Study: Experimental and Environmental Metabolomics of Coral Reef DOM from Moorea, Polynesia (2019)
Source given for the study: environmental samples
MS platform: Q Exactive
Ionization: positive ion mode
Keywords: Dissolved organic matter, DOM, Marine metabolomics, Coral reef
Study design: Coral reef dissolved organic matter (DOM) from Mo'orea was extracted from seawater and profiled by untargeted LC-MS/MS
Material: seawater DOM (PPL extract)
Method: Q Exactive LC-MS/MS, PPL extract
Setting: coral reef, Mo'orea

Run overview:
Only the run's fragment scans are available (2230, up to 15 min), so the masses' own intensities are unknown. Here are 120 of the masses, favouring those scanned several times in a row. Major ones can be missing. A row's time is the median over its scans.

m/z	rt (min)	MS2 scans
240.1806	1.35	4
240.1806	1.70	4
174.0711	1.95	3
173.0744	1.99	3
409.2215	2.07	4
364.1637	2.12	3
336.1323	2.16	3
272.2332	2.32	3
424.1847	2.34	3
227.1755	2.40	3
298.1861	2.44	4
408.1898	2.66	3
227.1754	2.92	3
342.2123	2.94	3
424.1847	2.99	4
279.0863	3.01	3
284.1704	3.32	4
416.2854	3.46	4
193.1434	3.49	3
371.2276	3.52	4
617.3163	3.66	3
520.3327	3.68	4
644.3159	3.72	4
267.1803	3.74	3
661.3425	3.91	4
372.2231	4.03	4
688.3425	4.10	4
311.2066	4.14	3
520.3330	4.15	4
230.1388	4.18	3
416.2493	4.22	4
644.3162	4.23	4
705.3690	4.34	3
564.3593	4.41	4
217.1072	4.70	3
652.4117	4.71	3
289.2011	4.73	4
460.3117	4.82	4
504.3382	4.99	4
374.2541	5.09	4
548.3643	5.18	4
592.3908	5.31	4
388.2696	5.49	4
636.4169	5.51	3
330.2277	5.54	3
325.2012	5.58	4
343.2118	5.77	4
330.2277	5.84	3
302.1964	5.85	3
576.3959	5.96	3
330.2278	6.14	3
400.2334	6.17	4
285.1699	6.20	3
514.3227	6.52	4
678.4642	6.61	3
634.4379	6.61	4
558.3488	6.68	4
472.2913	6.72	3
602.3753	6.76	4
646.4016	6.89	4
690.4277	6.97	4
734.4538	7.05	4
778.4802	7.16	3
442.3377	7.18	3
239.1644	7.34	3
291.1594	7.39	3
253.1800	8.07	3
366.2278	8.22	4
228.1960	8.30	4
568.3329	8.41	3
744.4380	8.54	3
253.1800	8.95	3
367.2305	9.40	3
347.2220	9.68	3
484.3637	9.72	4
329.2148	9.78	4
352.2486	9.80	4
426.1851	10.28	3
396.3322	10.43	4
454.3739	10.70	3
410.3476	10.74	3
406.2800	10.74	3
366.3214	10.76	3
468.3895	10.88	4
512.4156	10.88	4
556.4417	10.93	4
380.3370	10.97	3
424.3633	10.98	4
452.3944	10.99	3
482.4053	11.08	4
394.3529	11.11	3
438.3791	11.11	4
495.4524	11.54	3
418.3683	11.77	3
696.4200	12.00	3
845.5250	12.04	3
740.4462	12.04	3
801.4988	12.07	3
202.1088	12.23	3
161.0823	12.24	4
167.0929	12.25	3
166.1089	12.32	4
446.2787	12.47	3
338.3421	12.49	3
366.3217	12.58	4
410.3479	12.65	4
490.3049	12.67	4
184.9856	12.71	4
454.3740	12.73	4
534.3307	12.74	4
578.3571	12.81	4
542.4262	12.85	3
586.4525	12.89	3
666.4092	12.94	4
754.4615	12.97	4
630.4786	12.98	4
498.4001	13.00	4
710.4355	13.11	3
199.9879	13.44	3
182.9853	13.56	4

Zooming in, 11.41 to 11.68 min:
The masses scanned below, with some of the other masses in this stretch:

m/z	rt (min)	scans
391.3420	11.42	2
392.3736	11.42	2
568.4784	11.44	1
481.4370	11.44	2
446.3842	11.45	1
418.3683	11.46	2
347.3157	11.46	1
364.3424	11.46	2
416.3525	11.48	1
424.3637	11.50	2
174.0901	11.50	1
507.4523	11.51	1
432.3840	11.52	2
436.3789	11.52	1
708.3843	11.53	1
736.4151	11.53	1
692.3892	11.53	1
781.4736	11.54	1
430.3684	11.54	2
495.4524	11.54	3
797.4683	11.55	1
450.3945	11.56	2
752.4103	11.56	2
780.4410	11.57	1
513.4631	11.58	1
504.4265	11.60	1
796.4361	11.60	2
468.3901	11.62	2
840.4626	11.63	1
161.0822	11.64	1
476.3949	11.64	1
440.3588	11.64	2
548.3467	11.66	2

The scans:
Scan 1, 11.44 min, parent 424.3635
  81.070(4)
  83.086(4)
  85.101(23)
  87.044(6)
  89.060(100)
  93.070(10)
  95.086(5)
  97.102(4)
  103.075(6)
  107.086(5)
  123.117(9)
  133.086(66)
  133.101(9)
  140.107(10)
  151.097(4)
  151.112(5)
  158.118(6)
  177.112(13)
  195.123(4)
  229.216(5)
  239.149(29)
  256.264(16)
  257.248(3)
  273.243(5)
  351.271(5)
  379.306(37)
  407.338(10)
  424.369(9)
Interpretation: [M+NH4]+ of C22H46O6; a weak lead is Laureth-5, CCCCCCCCCCCCOCCOCCOCCOCCOCCO or something close to it. Confidence 0.67. Class: Organooxygen compounds.
Peak assignments: 407.338 C22H47O6+ | 379.306 C20H43O6+ | 239.149 C10H23O6+ | 229.216 C14H29O2+ | 158.118 C8H16NO2+ | 151.112 C10H15O+ | 151.097 C6H15O4+ | 123.117 C9H15+ | 107.086 C8H11+ | 103.075 C5H11O2+ | 95.086 C7H11+ | 93.070 C7H9+ | 87.044 C4H7O2+ | 85.101 C6H13+ | 83.086 C6H11+ | 81.070 C6H9+

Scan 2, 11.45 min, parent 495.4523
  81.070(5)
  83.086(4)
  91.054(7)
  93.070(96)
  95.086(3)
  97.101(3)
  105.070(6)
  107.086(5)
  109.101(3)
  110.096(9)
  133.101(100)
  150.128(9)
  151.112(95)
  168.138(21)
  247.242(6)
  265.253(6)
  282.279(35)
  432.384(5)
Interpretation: Tentative composition C30H59N2O3+. This ion alone may not settle the call. Confidence 0.74.
Peak assignments: 432.384 C28H50NO2+ | 282.279 C18H36NO+ | 265.253 C18H33O+ | 247.242 C18H31+ | 168.138 C10H18NO+ | 151.112 C10H15O+ | 150.128 C10H16N+ | 110.096 C7H12N+ | 107.086 C8H11+ | 105.070 C8H9+ | 93.070 C7H9+ | 91.054 C7H7+ | 81.070 C6H9+

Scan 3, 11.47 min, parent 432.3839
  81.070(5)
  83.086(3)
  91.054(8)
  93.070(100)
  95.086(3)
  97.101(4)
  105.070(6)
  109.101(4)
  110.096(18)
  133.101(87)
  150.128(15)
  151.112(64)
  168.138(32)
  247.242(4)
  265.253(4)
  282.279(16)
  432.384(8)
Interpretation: Likely formula C28H49NO2 ([M+H]+, ion C28H50NO2+). Confidence 0.77.
Peak assignments: 432.384 C28H50NO2+ precursor | 282.279 C18H36NO+ | 265.253 C18H33O+ | 247.242 C18H31+ | 168.138 C10H18NO+ | 151.112 C10H15O+ | 150.128 C10H16N+ | 110.096 C7H12N+ | 105.070 C8H9+ | 93.070 C7H9+ | 91.054 C7H7+ | 81.070 C6H9+

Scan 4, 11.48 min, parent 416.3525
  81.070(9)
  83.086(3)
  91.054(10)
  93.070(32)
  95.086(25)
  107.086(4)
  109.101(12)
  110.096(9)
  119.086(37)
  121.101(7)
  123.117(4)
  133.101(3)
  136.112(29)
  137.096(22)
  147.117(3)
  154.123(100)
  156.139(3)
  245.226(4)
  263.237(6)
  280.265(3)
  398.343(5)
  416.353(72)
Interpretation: The ion is C27H46NO2+. Confidence 1.00.
Peak assignments: 416.353 C27H46NO2+ precursor | 398.343 C27H44NO+ | 263.237 C18H31O+ | 245.226 C18H29+ | 154.123 C9H16NO+ | 137.096 C9H13O+ | 136.112 C9H14N+ | 121.101 C9H13+ | 119.086 C9H11+ | 110.096 C7H12N+ | 109.101 C8H13+ | 107.086 C8H11+ | 95.086 C7H11+ | 93.070 C7H9+ | 91.054 C7H7+ | 81.070 C6H9+

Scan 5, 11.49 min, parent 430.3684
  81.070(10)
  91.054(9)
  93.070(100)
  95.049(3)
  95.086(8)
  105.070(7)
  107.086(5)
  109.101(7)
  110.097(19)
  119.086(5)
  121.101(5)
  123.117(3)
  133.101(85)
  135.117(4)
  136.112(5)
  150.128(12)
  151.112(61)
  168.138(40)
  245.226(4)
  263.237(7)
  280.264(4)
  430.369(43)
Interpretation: The ion is C28H48NO2+. Confidence 1.00.
Peak assignments: 430.369 C28H48NO2+ precursor | 263.237 C18H31O+ | 245.226 C18H29+ | 168.138 C10H18NO+ | 151.112 C10H15O+ | 150.128 C10H16N+ | 136.112 C9H14N+ | 121.101 C9H13+ | 119.086 C9H11+ | 110.097 C7H12N+ | 109.101 C8H13+ | 107.086 C8H11+ | 105.070 C8H9+ | 95.086 C7H11+ | 93.070 C7H9+ | 91.054 C7H7+ | 81.070 C6H9+

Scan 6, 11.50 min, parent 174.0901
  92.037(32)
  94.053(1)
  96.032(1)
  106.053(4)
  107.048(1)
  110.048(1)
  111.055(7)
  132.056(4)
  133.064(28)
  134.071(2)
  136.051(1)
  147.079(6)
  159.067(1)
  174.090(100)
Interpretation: Neutral losses: HCN to 147.079. By mass alone: 134.071 C7H8N3+, 132.056 C7H6N3+.

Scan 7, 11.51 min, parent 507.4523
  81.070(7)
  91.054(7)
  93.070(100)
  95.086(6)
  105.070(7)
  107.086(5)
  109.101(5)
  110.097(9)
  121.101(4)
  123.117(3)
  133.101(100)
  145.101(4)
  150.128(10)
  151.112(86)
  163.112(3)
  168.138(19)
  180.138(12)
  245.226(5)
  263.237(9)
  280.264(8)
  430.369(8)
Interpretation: Tentative composition C31H59N2O3+. This ion alone may not settle the call. Confidence 0.84.
Peak assignments: 430.369 C28H48NO2+ | 280.264 C18H34NO+ | 263.237 C18H31O+ | 245.226 C18H29+ | 180.138 C11H18NO+ | 168.138 C10H18NO+ | 151.112 C10H15O+ | 150.128 C10H16N+ | 145.101 C11H13+ | 110.097 C7H12N+ | 109.101 C8H13+ | 107.086 C8H11+ | 105.070 C8H9+ | 95.086 C7H11+ | 93.070 C7H9+ | 91.054 C7H7+ | 81.070 C6H9+

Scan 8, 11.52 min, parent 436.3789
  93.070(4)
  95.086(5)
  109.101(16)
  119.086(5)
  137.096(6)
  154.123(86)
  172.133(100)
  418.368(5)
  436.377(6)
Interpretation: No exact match. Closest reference: FA 18:1 amide of gamma-aminobutyric acid ([M+H]+ 368.3159), shifted by +68.0626 (+C5H8). That gives C27H49NO3 ([M+H]+). The link is tentative.
Peak assignments: 436.377 C27H50NO3+ precursor | 172.133 C9H18NO2+ | 154.123 C9H16NO+ | 109.101 C8H13+ | 95.086 C7H11+ | 93.070 C7H9+

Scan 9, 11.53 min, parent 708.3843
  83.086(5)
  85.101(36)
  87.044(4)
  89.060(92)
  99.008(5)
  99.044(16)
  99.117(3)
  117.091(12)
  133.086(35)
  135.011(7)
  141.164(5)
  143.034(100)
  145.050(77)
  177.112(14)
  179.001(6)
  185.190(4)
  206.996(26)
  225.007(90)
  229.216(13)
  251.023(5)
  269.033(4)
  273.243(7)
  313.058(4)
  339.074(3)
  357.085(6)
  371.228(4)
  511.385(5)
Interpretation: By mass alone: 145.050 C6H9O4+, 143.034 C6H7O4+, 141.164 C10H21+, 117.091 C6H13O2+, 99.044 C5H7O2+, 89.060 C4H9O2+, 85.101 C6H13+.

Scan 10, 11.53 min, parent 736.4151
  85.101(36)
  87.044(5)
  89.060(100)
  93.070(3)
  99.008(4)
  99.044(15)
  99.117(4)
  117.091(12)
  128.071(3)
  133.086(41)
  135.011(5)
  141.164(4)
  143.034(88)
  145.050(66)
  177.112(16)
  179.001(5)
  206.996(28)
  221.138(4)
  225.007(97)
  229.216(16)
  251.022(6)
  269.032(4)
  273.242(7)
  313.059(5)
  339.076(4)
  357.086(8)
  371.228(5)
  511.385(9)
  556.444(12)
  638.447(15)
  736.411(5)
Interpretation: By mass alone: 145.050 C6H9O4+, 143.034 C6H7O4+, 117.091 C6H13O2+, 99.044 C5H7O2+, 89.060 C4H9O2+, 85.101 C6H13+. Tentative formulas, best first: C32H66NO15S+ 0.12.

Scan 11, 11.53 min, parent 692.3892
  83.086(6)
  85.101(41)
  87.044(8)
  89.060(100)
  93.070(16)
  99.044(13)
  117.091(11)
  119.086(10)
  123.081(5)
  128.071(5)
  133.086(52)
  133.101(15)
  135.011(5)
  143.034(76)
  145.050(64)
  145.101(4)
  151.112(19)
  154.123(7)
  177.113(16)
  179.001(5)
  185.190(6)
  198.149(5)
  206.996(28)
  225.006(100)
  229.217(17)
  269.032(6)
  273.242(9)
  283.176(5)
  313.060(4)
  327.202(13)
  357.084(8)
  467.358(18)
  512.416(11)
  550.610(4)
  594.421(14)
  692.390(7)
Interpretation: By mass alone: 154.123 C9H16NO+, 151.112 C10H15O+, 145.050 C6H9O4+, 143.034 C6H7O4+, 128.071 C6H10NO2+, 123.081 C8H11O+, 119.086 C9H11+, 117.091 C6H13O2+, 99.044 C5H7O2+, 93.070 C7H9+, 89.060 C4H9O2+, 87.044 C4H7O2+, 85.101 C6H13+, 83.086 C6H11+. Tentative formulas, best first: C30H62NO14S+ 0.12.

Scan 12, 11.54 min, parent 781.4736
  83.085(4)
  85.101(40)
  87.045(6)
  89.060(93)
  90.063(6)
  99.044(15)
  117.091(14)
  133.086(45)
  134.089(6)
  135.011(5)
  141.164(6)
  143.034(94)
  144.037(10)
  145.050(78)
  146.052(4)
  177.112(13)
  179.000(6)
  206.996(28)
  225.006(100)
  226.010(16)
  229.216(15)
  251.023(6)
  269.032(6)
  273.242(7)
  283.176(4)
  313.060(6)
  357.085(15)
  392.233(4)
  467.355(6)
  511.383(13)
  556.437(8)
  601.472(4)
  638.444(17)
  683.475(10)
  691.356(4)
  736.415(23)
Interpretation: Tentative composition C42H69O13+. Confidence 0.81.
Peak assignments: 683.475 C38H67O10+ | 511.383 C26H55O9+ | 283.176 C12H27O7+ | 273.242 C16H33O3+ | 229.216 C14H29O2+ | 177.112 C8H17O4+ | 145.050 C6H9O4+ | 143.034 C6H7O4+ | 141.164 C10H21+ | 117.091 C6H13O2+ | 99.044 C5H7O2+ | 89.060 C4H9O2+ | 87.045 C4H7O2+ | 85.101 C6H13+

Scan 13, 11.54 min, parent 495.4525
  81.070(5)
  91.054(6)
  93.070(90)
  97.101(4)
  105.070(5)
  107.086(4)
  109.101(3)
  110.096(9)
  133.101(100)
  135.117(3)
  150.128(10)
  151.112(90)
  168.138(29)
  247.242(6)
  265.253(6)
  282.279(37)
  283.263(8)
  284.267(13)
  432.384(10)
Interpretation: Tentative composition C30H59N2O3+. This ion alone may not settle the call. Confidence 0.65.
Peak assignments: 432.384 C28H50NO2+ | 283.263 C18H35O2+ | 282.279 C18H36NO+ | 265.253 C18H33O+ | 247.242 C18H31+ | 168.138 C10H18NO+ | 151.112 C10H15O+ | 150.128 C10H16N+ | 110.096 C7H12N+ | 107.086 C8H11+ | 105.070 C8H9+ | 93.070 C7H9+ | 91.054 C7H7+ | 81.070 C6H9+

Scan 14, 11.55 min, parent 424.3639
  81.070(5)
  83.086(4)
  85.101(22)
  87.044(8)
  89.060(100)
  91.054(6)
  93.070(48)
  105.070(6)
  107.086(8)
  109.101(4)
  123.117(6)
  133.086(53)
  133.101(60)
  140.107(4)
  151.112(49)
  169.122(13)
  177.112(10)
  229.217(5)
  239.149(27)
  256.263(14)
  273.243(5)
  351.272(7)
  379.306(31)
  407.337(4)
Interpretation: [M+NH4]+ of C22H46O6; a weak lead is Laureth-5, CCCCCCCCCCCCOCCOCCOCCOCCOCCO or something close to it. Confidence 0.63.
Peak assignments: 379.306 C20H43O6+ | 239.149 C10H23O6+ | 229.217 C14H29O2+ | 169.122 C10H17O2+ | 151.112 C10H15O+ | 123.117 C9H15+ | 107.086 C8H11+ | 105.070 C8H9+ | 93.070 C7H9+ | 91.054 C7H7+ | 87.044 C4H7O2+ | 85.101 C6H13+ | 83.086 C6H11+ | 81.070 C6H9+

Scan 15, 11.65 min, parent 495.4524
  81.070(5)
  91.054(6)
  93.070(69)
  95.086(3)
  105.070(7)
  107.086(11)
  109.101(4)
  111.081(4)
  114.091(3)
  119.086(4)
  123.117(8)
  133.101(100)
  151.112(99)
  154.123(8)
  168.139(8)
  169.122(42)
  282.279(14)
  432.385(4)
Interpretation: Tentative composition C30H59N2O3+. This ion alone may not settle the call. Confidence 0.72.
Peak assignments: 282.279 C18H36NO+ | 169.122 C10H17O2+ | 168.139 C10H18NO+ | 154.123 C9H16NO+ | 151.112 C10H15O+ | 123.117 C9H15+ | 107.086 C8H11+ | 105.070 C8H9+ | 93.070 C7H9+ | 91.054 C7H7+ | 81.070 C6H9+

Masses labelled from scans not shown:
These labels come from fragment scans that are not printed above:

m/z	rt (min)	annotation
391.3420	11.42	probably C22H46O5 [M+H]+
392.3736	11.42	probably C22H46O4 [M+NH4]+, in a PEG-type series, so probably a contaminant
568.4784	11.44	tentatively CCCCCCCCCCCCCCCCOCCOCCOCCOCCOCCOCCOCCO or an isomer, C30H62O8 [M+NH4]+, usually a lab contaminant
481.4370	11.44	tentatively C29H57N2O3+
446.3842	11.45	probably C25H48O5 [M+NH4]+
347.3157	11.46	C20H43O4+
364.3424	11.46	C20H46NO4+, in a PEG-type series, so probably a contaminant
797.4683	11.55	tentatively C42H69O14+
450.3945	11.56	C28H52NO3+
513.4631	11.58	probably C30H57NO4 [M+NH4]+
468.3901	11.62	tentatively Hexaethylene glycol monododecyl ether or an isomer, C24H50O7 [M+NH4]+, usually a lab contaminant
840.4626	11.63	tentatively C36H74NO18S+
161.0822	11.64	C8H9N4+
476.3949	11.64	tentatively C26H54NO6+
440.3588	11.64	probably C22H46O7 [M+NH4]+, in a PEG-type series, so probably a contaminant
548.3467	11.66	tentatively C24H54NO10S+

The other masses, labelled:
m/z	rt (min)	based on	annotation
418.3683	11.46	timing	probably [M+H-H2O]+ of the molecule that gives 436.3789 (C27H49NO3)
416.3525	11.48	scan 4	C27H46NO2+
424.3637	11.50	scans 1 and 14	tentatively Laureth-5 or an isomer, C22H46O6 [M+NH4]+, usually a lab contaminant
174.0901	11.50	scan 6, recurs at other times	unknown (perhaps background, or a peak's tail)
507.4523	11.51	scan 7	tentatively C31H59N2O3+
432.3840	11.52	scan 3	probably C28H49NO2 [M+H]+
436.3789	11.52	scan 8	probably C27H49NO3 [M+H]+
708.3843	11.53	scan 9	unknown
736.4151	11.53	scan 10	unknown
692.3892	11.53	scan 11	unknown
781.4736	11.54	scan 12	tentatively C42H69O13+
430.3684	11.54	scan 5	C28H48NO2+
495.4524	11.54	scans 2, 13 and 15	tentatively C30H59N2O3+
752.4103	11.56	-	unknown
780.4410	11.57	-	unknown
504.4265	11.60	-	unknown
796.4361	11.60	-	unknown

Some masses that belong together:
- At 11.52 min, 2 masses probably come from one molecule, C27H49NO3: 436.3789 [M+H]+ and 418.3683 [M+H-H2O]+.